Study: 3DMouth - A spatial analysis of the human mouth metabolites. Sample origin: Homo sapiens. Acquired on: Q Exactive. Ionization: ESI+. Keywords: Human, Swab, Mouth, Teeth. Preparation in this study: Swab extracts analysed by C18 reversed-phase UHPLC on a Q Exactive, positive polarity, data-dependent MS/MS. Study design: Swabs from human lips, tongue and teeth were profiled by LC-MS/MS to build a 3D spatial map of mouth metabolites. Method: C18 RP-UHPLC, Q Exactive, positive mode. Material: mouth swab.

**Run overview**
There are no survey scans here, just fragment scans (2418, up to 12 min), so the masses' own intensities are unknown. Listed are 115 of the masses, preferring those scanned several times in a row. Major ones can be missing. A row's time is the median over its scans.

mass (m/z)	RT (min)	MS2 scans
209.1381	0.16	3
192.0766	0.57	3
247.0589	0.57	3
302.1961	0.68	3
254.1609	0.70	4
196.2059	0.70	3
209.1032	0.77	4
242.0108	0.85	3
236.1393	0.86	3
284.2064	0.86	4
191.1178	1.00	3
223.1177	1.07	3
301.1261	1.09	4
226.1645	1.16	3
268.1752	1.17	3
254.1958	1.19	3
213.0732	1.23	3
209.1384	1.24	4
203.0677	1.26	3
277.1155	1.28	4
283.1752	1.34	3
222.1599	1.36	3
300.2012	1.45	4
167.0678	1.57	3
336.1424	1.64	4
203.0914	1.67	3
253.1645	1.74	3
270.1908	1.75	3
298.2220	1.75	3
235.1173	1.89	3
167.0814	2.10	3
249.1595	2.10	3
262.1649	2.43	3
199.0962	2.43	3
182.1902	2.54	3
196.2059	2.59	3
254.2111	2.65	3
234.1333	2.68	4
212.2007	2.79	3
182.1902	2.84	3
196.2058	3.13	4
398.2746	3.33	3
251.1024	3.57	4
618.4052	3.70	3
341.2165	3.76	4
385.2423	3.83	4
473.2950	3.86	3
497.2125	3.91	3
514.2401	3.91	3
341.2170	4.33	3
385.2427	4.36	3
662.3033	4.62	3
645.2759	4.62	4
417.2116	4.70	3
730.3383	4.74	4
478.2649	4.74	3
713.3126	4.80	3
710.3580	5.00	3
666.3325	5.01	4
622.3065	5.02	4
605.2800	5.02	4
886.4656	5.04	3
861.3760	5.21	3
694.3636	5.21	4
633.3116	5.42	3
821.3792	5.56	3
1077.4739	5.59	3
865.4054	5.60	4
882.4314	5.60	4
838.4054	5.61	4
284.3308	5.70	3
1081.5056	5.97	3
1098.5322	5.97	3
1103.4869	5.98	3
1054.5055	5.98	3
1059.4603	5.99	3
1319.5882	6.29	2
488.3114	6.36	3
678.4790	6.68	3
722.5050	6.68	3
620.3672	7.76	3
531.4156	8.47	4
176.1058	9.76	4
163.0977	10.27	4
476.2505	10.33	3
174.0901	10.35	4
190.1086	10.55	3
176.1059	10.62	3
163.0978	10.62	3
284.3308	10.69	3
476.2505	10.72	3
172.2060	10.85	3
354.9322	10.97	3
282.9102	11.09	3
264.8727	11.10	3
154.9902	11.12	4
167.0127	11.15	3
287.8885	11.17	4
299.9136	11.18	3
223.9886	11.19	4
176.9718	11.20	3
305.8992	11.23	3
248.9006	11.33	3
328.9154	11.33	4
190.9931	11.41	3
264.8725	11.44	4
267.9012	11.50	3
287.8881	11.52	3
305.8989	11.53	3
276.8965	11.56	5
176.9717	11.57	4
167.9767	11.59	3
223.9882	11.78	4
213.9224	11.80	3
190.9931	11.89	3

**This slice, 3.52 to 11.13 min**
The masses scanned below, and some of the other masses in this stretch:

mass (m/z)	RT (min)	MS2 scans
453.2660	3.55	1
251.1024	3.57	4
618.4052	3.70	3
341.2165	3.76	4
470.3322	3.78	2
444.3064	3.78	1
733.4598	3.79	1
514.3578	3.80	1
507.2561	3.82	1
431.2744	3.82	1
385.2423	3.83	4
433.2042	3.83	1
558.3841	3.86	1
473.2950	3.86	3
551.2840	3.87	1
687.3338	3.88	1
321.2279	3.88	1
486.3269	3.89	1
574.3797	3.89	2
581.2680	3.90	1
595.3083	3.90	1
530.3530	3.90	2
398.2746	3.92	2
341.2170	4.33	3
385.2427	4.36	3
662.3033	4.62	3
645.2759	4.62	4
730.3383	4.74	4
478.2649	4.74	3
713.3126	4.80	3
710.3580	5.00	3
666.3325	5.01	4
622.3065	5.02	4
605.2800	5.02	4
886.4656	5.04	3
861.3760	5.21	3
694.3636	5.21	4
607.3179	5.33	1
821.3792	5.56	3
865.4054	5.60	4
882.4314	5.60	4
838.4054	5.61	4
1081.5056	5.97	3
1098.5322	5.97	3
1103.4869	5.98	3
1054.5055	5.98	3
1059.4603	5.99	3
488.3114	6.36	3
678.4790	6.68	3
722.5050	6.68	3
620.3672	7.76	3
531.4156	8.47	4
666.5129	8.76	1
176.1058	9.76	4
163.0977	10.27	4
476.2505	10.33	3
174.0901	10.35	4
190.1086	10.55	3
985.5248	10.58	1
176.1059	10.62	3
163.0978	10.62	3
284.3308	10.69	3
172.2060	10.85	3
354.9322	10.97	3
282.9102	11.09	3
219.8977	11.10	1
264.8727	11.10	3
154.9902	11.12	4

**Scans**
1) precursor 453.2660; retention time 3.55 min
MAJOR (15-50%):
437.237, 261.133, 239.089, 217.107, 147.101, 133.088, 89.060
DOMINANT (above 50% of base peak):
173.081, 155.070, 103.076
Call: Fragments with one fitting formula: 89.060 C4H9O2+. No formula scored well. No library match.

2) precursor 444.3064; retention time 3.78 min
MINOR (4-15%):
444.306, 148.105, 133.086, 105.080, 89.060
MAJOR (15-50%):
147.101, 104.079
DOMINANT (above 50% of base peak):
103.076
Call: Likely formula C20H40O9 ([M+NH4]+, ion C20H44NO9+). What was isolated is the M+2 isotope of that ion.

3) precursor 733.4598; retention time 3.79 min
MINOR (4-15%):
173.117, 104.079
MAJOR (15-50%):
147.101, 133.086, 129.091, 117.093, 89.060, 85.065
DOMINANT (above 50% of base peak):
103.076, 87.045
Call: Ion formula probably C34H69O16+.
Fragment ions: 85.065 = C5H9O+ | 87.045 = C4H7O2+ | 89.060 = C4H9O2+ | 103.076 = C5H11O2+ | 117.093 = C6H13O2+ | 129.091 = C7H13O2+ | 147.101 = C7H15O3+ | 173.117 = C9H17O3+
Chance of each structure for C34H68O16 [M+H]+: C=CCOCCOCCOCCOCCOCCOCCOCCOCCOCCOCCOCCOCCOCCOCCOCCOC: 31% | COCCOCCOCCOCCOCCOCCOCCOCCOCCOCCOCCOCCOCCOCCOC1CCCCO1 (in silico): 3% | not listed: 66%

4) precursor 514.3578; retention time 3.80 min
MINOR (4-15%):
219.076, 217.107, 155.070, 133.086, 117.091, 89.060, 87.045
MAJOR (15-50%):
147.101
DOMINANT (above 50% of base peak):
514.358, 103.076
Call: Ion formula probably C24H52NO10+. This ion alone may not settle the call.
Fragment ions: 87.045 = C4H7O2+ | 89.060 = C4H9O2+ | 103.076 = C5H11O2+ | 117.091 = C6H13O2+ | 147.101 = C7H15O3+ | 217.107 = C10H17O5+ | 514.358 = C24H52NO10+ precursor

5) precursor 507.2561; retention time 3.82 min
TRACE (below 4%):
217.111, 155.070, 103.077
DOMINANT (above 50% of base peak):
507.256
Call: [M+K]+ of C22H44O10; best candidate, uncertain: C=CCOCCOCCOCCOCCOCCOCCOCCOCCOCCOC. Class: Organooxygen compounds. This ion alone may not settle the call.
Fragment ions: 103.077 = C5H11O2+ | 507.256 = C22H44KO10+ precursor

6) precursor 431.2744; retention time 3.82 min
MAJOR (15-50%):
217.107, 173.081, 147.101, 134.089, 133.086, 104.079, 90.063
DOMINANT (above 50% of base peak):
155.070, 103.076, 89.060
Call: [M+H]+ of C19H40O10; best candidate, uncertain: nonaethylene glycol monomethyl ether, COCCOCCOCCOCCOCCOCCOCCOCCOCCO. What was isolated is the M+2 isotope of that ion.

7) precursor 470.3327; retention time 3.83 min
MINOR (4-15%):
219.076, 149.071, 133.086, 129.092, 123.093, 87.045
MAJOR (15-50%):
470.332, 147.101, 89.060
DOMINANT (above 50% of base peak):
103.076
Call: Fragments with one fitting formula: 123.093 C7H11N2+, 89.060 C4H9O2+, 87.045 C4H7O2+. No formula scored well. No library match.

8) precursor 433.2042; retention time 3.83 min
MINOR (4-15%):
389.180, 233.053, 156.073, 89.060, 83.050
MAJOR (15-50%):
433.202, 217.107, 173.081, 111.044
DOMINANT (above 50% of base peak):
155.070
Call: [M+H]+ of C20H32O10; best candidate, uncertain: 1,4,7,14,17,20-hexaoxacyclohexacosane-8,13,21,26-tetrone, O=C1CCCCC(=O)OCCOCCOC(=O)CCCCC(=O)OCCOCCO1. Class: Carboxylic acids and derivatives.
Fragment ions: 83.050 = C5H7O+ | 89.060 = C4H9O2+ | 111.044 = C6H7O2+ | 173.081 = C8H13O4+ | 217.107 = C10H17O5+ | 389.180 = C18H29O9+ (loss of C2H4O)
Chance of each structure for C20H32O10 [M+H]+: 1,4,7,14,17,20-hexaoxacyclohexacosane-8,13,21,26-tetrone, O=C1CCCCC(=O)OCCOCCOC(=O)CCCCC(=O)OCCOCCO1: 66% | not listed: 34%

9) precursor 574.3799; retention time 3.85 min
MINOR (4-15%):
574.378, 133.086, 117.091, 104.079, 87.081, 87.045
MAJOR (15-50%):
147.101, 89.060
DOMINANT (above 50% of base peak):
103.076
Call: [M+NH4]+ of C26H52O12; best candidate, uncertain: C=CCOCCOCCOCCOCCOCCOCCOCCOCCOCCOCCOCCOC. Class: Organooxygen compounds.
Fragment ions: 87.045 = C4H7O2+ | 87.081 = C5H11O+ | 89.060 = C4H9O2+ | 103.076 = C5H11O2+ | 117.091 = C6H13O2+ | 147.101 = C7H15O3+ | 574.378 = C26H56NO12+ precursor
Chance of each structure for C26H52O12 [M+NH4]+: C=CCOCCOCCOCCOCCOCCOCCOCCOCCOCCOCCOCCOC: 50% | COCCOCCOCCOCCOCCOCCOCCOCCOCCOCCOC1CCCCO1: 6% | COCCOCCOCCOCCOCCOCCOCCOCCOCCOCCC(=O)OC(C)(C)C: 5% | not listed: 39%

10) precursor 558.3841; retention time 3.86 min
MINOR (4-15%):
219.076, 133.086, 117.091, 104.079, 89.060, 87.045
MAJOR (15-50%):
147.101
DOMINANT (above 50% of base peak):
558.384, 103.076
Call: Likely formula C26H52O11 ([M+NH4]+, ion C26H56NO11+).
Fragment ions: 87.045 = C4H7O2+ | 89.060 = C4H9O2+ | 103.076 = C5H11O2+ | 117.091 = C6H13O2+ | 147.101 = C7H15O3+ | 558.384 = C26H56NO11+ precursor
Chance of each structure: COCCOCCOCCOCCOCCOCCOCCOCCOCCCCC(=O)OC(C)(C)C as [M+NH4]+ (in silico): 8% | CCCNCCOCCOCCOCCOCCOCCOCCOCCOCCOCCOCCOC as [M+H]+: 7% | COCCOCCOCCOCCOCCOCCOCCOCCOC(C)C(=O)OC(C)CC(C)C as [M+NH4]+: 3% | not listed: 82%

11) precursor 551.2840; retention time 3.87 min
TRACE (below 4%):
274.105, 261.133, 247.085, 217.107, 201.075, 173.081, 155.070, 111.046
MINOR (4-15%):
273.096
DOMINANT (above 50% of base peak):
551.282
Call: Likely formula C24H48O11 ([M+K]+, ion C24H48KO11+). This ion alone may not settle the call.
Fragment ions: 111.046 = C6H7O2+ | 173.081 = C8H13O4+ | 201.075 = C9H13O5+ | 217.107 = C10H17O5+ | 247.085 = C10H15O7+ | 261.133 = C12H21O6+ | 273.096 = C12H17O7+ | 551.282 = C24H48KO11+ precursor

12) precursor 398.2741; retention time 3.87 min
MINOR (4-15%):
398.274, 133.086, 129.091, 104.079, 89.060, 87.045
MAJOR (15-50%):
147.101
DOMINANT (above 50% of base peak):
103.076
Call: [M+NH4]+ of C18H36O8; best candidate, uncertain: C=CCOCCOCCOCCOCCOCCOCCOCCOC. Class: Organooxygen compounds.
Fragment ions: 87.045 = C4H7O2+ | 89.060 = C4H9O2+ | 103.076 = C5H11O2+ | 129.091 = C7H13O2+ | 147.101 = C7H15O3+ | 398.274 = C18H40NO8+ precursor
Chance of each structure for C18H36O8 [M+NH4]+: C=CCOCCOCCOCCOCCOCCOCCOCCOC: 68% | not listed: 32%

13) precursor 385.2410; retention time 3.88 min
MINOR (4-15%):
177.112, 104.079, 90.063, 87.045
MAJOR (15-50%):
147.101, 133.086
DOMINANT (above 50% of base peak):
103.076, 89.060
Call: [M+H]+ of C17H36O9; best candidate, uncertain: COCCOCCOCCOCCOCCOCCOCCOCCO.
Fragment ions: 87.045 = C4H7O2+ | 89.060 = C4H9O2+ | 103.076 = C5H11O2+ | 147.101 = C7H15O3+ | 177.112 = C8H17O4+
Chance of each structure for C17H36O9 [M+H]+: COCCOCCOCCOCCOCCOCCOCCOCCO: 53% | not listed: 47%

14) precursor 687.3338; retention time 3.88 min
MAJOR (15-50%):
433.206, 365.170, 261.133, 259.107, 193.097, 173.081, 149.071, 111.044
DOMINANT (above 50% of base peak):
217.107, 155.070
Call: Ion formula probably C32H51N2O14+.
Fragment ions: 111.044 = C6H7O2+ | 149.071 = C8H9N2O+ | 173.081 = C8H13O4+ | 193.097 = C10H13N2O2+ | 217.107 = C10H17O5+ | 259.107 = C14H15N2O3+ | 261.133 = C12H21O6+

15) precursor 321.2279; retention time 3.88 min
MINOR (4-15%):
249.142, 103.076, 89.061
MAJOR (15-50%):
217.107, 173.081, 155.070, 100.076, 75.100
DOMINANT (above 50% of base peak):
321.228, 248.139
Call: Tentatively CCN(CC)C(=O)Nc1ccc(C)c(NC(=O)N(CC)CC)c1 or a related isomer (C17H28N4O2, [M+H]+).
Fragment ions: 100.076 = C5H10NO+ | 103.076 = C5H11O2+ | 173.081 = C9H9N4+ | 248.139 = C13H18N3O2+ (loss of C4H11N) | 321.228 = C17H29N4O2+ precursor
Chance of each structure for C17H28N4O2 [M+H]+: CCN(CC)C(=O)Nc1ccc(C)c(NC(=O)N(CC)CC)c1: 31% | CCN(CC)C(=O)Nc1cccc(NC(=O)N(CC)CC)c1C: 4% | not listed: 65%

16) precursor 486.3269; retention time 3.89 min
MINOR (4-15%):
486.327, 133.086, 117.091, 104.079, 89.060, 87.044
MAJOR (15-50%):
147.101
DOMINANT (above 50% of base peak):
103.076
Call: Appears at about the same time as scan 5, and together they fit one molecule, C22H44O10, as [M+K]+ there and [M+NH4]+ here. [M+NH4]+ of C22H44O10; best candidate, uncertain: C=CCOCCOCCOCCOCCOCCOCCOCCOCCOCCOC. Class: Organooxygen compounds.
Fragment ions: 87.044 = C4H7O2+ | 89.060 = C4H9O2+ | 103.076 = C5H11O2+ | 117.091 = C6H13O2+ | 147.101 = C7H15O3+ | 486.327 = C22H48NO10+ precursor
Chance of each structure for C22H44O10 [M+NH4]+: C=CCOCCOCCOCCOCCOCCOCCOCCOCCOCCOC: 60% | not listed: 40%

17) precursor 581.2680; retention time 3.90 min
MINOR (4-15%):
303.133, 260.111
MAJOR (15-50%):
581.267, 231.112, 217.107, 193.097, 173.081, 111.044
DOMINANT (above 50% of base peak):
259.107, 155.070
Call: Formula candidates: C28H41N2O11+ 0.16; C35H37N2O6+ 0.09. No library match.

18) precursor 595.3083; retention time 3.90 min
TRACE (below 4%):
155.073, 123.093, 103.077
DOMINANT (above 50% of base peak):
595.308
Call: Comes out with scan 9, and together they fit one molecule, C26H52O12, as [M+NH4]+ there and [M+K]+ here. That would make the ion C26H52KO12+.
Fragment ions: 103.077 = C5H11O2+ | 595.308 = C26H52KO12+ precursor

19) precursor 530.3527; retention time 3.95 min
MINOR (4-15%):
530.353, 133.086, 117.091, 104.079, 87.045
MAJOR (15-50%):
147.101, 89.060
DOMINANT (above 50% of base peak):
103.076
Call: Elutes with scan 11, and the two masses fit one molecule, C24H48O11, as [M+K]+ there and [M+NH4]+ here. [M+NH4]+ of C24H48O11; best candidate, uncertain: C=CCOCCOCCOCCOCCOCCOCCOCCOCCOCCOCCOC. Class: Organooxygen compounds.
Fragment ions: 87.045 = C4H7O2+ | 89.060 = C4H9O2+ | 103.076 = C5H11O2+ | 117.091 = C6H13O2+ | 147.101 = C7H15O3+ | 530.353 = C24H52NO11+ precursor
Chance of each structure for C24H48O11 [M+NH4]+: C=CCOCCOCCOCCOCCOCCOCCOCCOCCOCCOCCOC: 55% | C=COCCCOCCOCCOCCOCCOCCOCCOCCOCCOCCOC: 3% | not listed: 42%

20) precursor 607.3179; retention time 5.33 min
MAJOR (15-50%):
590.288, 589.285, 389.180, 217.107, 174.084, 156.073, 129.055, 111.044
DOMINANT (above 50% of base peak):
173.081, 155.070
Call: The ion is C28H48NO13+. Class: Carboxylic acids and derivatives. What was isolated is the M+1 isotope of that ion.

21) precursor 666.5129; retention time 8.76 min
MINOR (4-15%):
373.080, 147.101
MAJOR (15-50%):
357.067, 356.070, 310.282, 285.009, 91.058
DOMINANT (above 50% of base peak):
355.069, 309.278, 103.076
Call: Likely formula C35H68O10 ([M+NH4]+, ion C35H72NO10+).

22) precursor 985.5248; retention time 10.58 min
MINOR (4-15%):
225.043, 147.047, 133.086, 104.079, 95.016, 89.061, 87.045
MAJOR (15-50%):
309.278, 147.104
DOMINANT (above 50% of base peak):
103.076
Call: Fragments with one fitting formula: 89.061 C4H9O2+, 87.045 C4H7O2+. No formula scored well. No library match.

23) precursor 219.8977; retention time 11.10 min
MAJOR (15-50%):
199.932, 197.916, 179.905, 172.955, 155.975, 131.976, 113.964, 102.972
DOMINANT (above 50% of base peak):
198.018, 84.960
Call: Likely inorganic or metal-containing ion.

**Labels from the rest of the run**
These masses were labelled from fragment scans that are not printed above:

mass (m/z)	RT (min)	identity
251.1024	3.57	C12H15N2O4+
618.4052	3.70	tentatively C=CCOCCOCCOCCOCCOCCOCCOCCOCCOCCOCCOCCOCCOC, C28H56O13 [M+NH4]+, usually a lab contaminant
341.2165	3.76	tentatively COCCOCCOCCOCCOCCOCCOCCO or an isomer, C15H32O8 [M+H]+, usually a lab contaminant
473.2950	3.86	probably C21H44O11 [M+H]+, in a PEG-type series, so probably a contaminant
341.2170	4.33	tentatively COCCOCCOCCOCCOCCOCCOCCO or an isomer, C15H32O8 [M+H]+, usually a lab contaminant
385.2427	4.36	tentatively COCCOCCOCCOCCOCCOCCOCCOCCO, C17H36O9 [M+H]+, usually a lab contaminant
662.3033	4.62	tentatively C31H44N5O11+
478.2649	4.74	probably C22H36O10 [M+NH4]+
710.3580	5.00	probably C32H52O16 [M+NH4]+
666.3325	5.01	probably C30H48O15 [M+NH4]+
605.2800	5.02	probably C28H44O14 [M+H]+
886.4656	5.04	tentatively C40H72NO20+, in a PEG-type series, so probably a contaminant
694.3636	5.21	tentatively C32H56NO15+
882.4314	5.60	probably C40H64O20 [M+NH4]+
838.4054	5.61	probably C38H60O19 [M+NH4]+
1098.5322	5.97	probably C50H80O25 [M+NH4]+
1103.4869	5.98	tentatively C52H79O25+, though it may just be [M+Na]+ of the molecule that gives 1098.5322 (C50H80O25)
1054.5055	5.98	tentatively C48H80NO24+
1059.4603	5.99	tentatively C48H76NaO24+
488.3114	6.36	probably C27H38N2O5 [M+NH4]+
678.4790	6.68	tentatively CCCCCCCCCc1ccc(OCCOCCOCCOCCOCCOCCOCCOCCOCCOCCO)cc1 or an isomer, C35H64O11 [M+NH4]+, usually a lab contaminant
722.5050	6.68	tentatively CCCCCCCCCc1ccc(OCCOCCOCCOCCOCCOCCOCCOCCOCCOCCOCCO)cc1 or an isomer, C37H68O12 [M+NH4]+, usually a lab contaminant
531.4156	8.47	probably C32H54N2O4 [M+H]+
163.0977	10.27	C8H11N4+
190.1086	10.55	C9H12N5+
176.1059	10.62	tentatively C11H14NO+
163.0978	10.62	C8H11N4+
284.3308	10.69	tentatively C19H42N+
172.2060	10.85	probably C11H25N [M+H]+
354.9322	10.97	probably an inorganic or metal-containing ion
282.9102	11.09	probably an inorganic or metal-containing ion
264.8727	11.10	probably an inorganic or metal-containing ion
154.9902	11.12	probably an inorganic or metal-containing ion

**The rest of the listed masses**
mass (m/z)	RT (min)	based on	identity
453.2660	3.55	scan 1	no label
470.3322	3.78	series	likely a PEG-type polymer or detergent, one of a series 44.026 Da apart in neutral mass
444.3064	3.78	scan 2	perhaps an isotope peak of C20H44NO9+
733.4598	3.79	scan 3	tentatively C34H69O16+, in a PEG-type series, so probably a contaminant
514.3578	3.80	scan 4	tentatively C24H52NO10+, in a PEG-type series, so probably a contaminant
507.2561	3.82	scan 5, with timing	probably [M+K]+ of the molecule that gives 486.3269 (tentatively C=CCOCCOCCOCCOCCOCCOCCOCCOCCOCCOC), usually a lab contaminant
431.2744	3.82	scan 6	perhaps an isotope peak of C19H41O10+
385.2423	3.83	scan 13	tentatively COCCOCCOCCOCCOCCOCCOCCOCCO, C17H36O9 [M+H]+, usually a lab contaminant
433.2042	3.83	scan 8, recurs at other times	tentatively 1,4,7,14,17,20-hexaoxacyclohexacosane-8,13,21,26-tetrone, C20H32O10 [M+H]+, usually a lab contaminant (perhaps background, or a peak's tail)
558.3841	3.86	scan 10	probably C26H52O11 [M+NH4]+, in a PEG-type series, so probably a contaminant
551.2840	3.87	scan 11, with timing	probably [M+K]+ of the molecule that gives 530.3530 (tentatively C=CCOCCOCCOCCOCCOCCOCCOCCOCCOCCOCCOC), usually a lab contaminant
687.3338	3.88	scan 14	tentatively C32H51N2O14+
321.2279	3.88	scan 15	tentatively CCN(CC)C(=O)Nc1ccc(C)c(NC(=O)N(CC)CC)c1 or an isomer, C17H28N4O2 [M+H]+
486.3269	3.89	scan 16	tentatively C=CCOCCOCCOCCOCCOCCOCCOCCOCCOCCOC, C22H44O10 [M+NH4]+, usually a lab contaminant
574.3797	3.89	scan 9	tentatively C=CCOCCOCCOCCOCCOCCOCCOCCOCCOCCOCCOCCOC, C26H52O12 [M+NH4]+, usually a lab contaminant
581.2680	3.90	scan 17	no label
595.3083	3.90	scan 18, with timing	probably [M+K]+ of the molecule that gives 574.3797 (tentatively C=CCOCCOCCOCCOCCOCCOCCOCCOCCOCCOCCOCCOC), usually a lab contaminant
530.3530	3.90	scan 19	tentatively C=CCOCCOCCOCCOCCOCCOCCOCCOCCOCCOCCOC, C24H48O11 [M+NH4]+, usually a lab contaminant
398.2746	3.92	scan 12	tentatively C=CCOCCOCCOCCOCCOCCOCCOCCOC, C18H36O8 [M+NH4]+, usually a lab contaminant
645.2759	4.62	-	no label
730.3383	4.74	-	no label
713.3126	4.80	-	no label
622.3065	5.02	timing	probably [M+NH4]+ of the molecule that gives 605.2800 (C28H44O14)
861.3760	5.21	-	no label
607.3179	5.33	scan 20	perhaps an isotope peak of C28H48NO13+
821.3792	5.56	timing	probably [M+H]+ of the molecule that gives 838.4054 (C38H60O19)
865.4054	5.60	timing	probably [M+H]+ of the molecule that gives 882.4314 (C40H64O20)
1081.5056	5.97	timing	probably [M+H]+ of the molecule that gives 1098.5322 (C50H80O25)
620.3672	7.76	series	likely a PEG-type polymer or detergent, one of a series 44.026 Da apart in neutral mass
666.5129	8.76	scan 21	probably C35H68O10 [M+NH4]+
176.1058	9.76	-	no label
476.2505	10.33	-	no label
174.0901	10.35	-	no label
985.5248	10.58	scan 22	no label
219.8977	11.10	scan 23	probably an inorganic or metal-containing ion

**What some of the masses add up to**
- At 3.89 min, 2 masses probably come from one molecule, tentatively C=CCOCCOCCOCCOCCOCCOCCOCCOCCOCCOC (C22H44O10), usually a lab contaminant: 486.3269 [M+NH4]+ and 507.2561 [M+K]+.
- At 3.89 min, 2 masses probably come from one molecule, tentatively C=CCOCCOCCOCCOCCOCCOCCOCCOCCOCCOCCOCCOC (C26H52O12), usually a lab contaminant: 574.3797 [M+NH4]+ and 595.3083 [M+K]+.
- At 3.90 min, 2 masses probably come from one molecule, tentatively C=CCOCCOCCOCCOCCOCCOCCOCCOCCOCCOCCOC (C24H48O11), usually a lab contaminant: 530.3530 [M+NH4]+ and 551.2840 [M+K]+.
- At 5.02 min, 2 masses probably come from one molecule, C28H44O14: 605.2800 [M+H]+ and 622.3065 [M+NH4]+.
- At 5.60 min, 2 masses probably come from one molecule, C40H64O20: 882.4314 [M+NH4]+ and 865.4054 [M+H]+.
- At 5.61 min, 2 masses probably come from one molecule, C38H60O19: 838.4054 [M+NH4]+ and 821.3792 [M+H]+.
- At 5.97 min, 2 masses probably come from one molecule, C50H80O25: 1098.5322 [M+NH4]+ and 1081.5056 [M+H]+.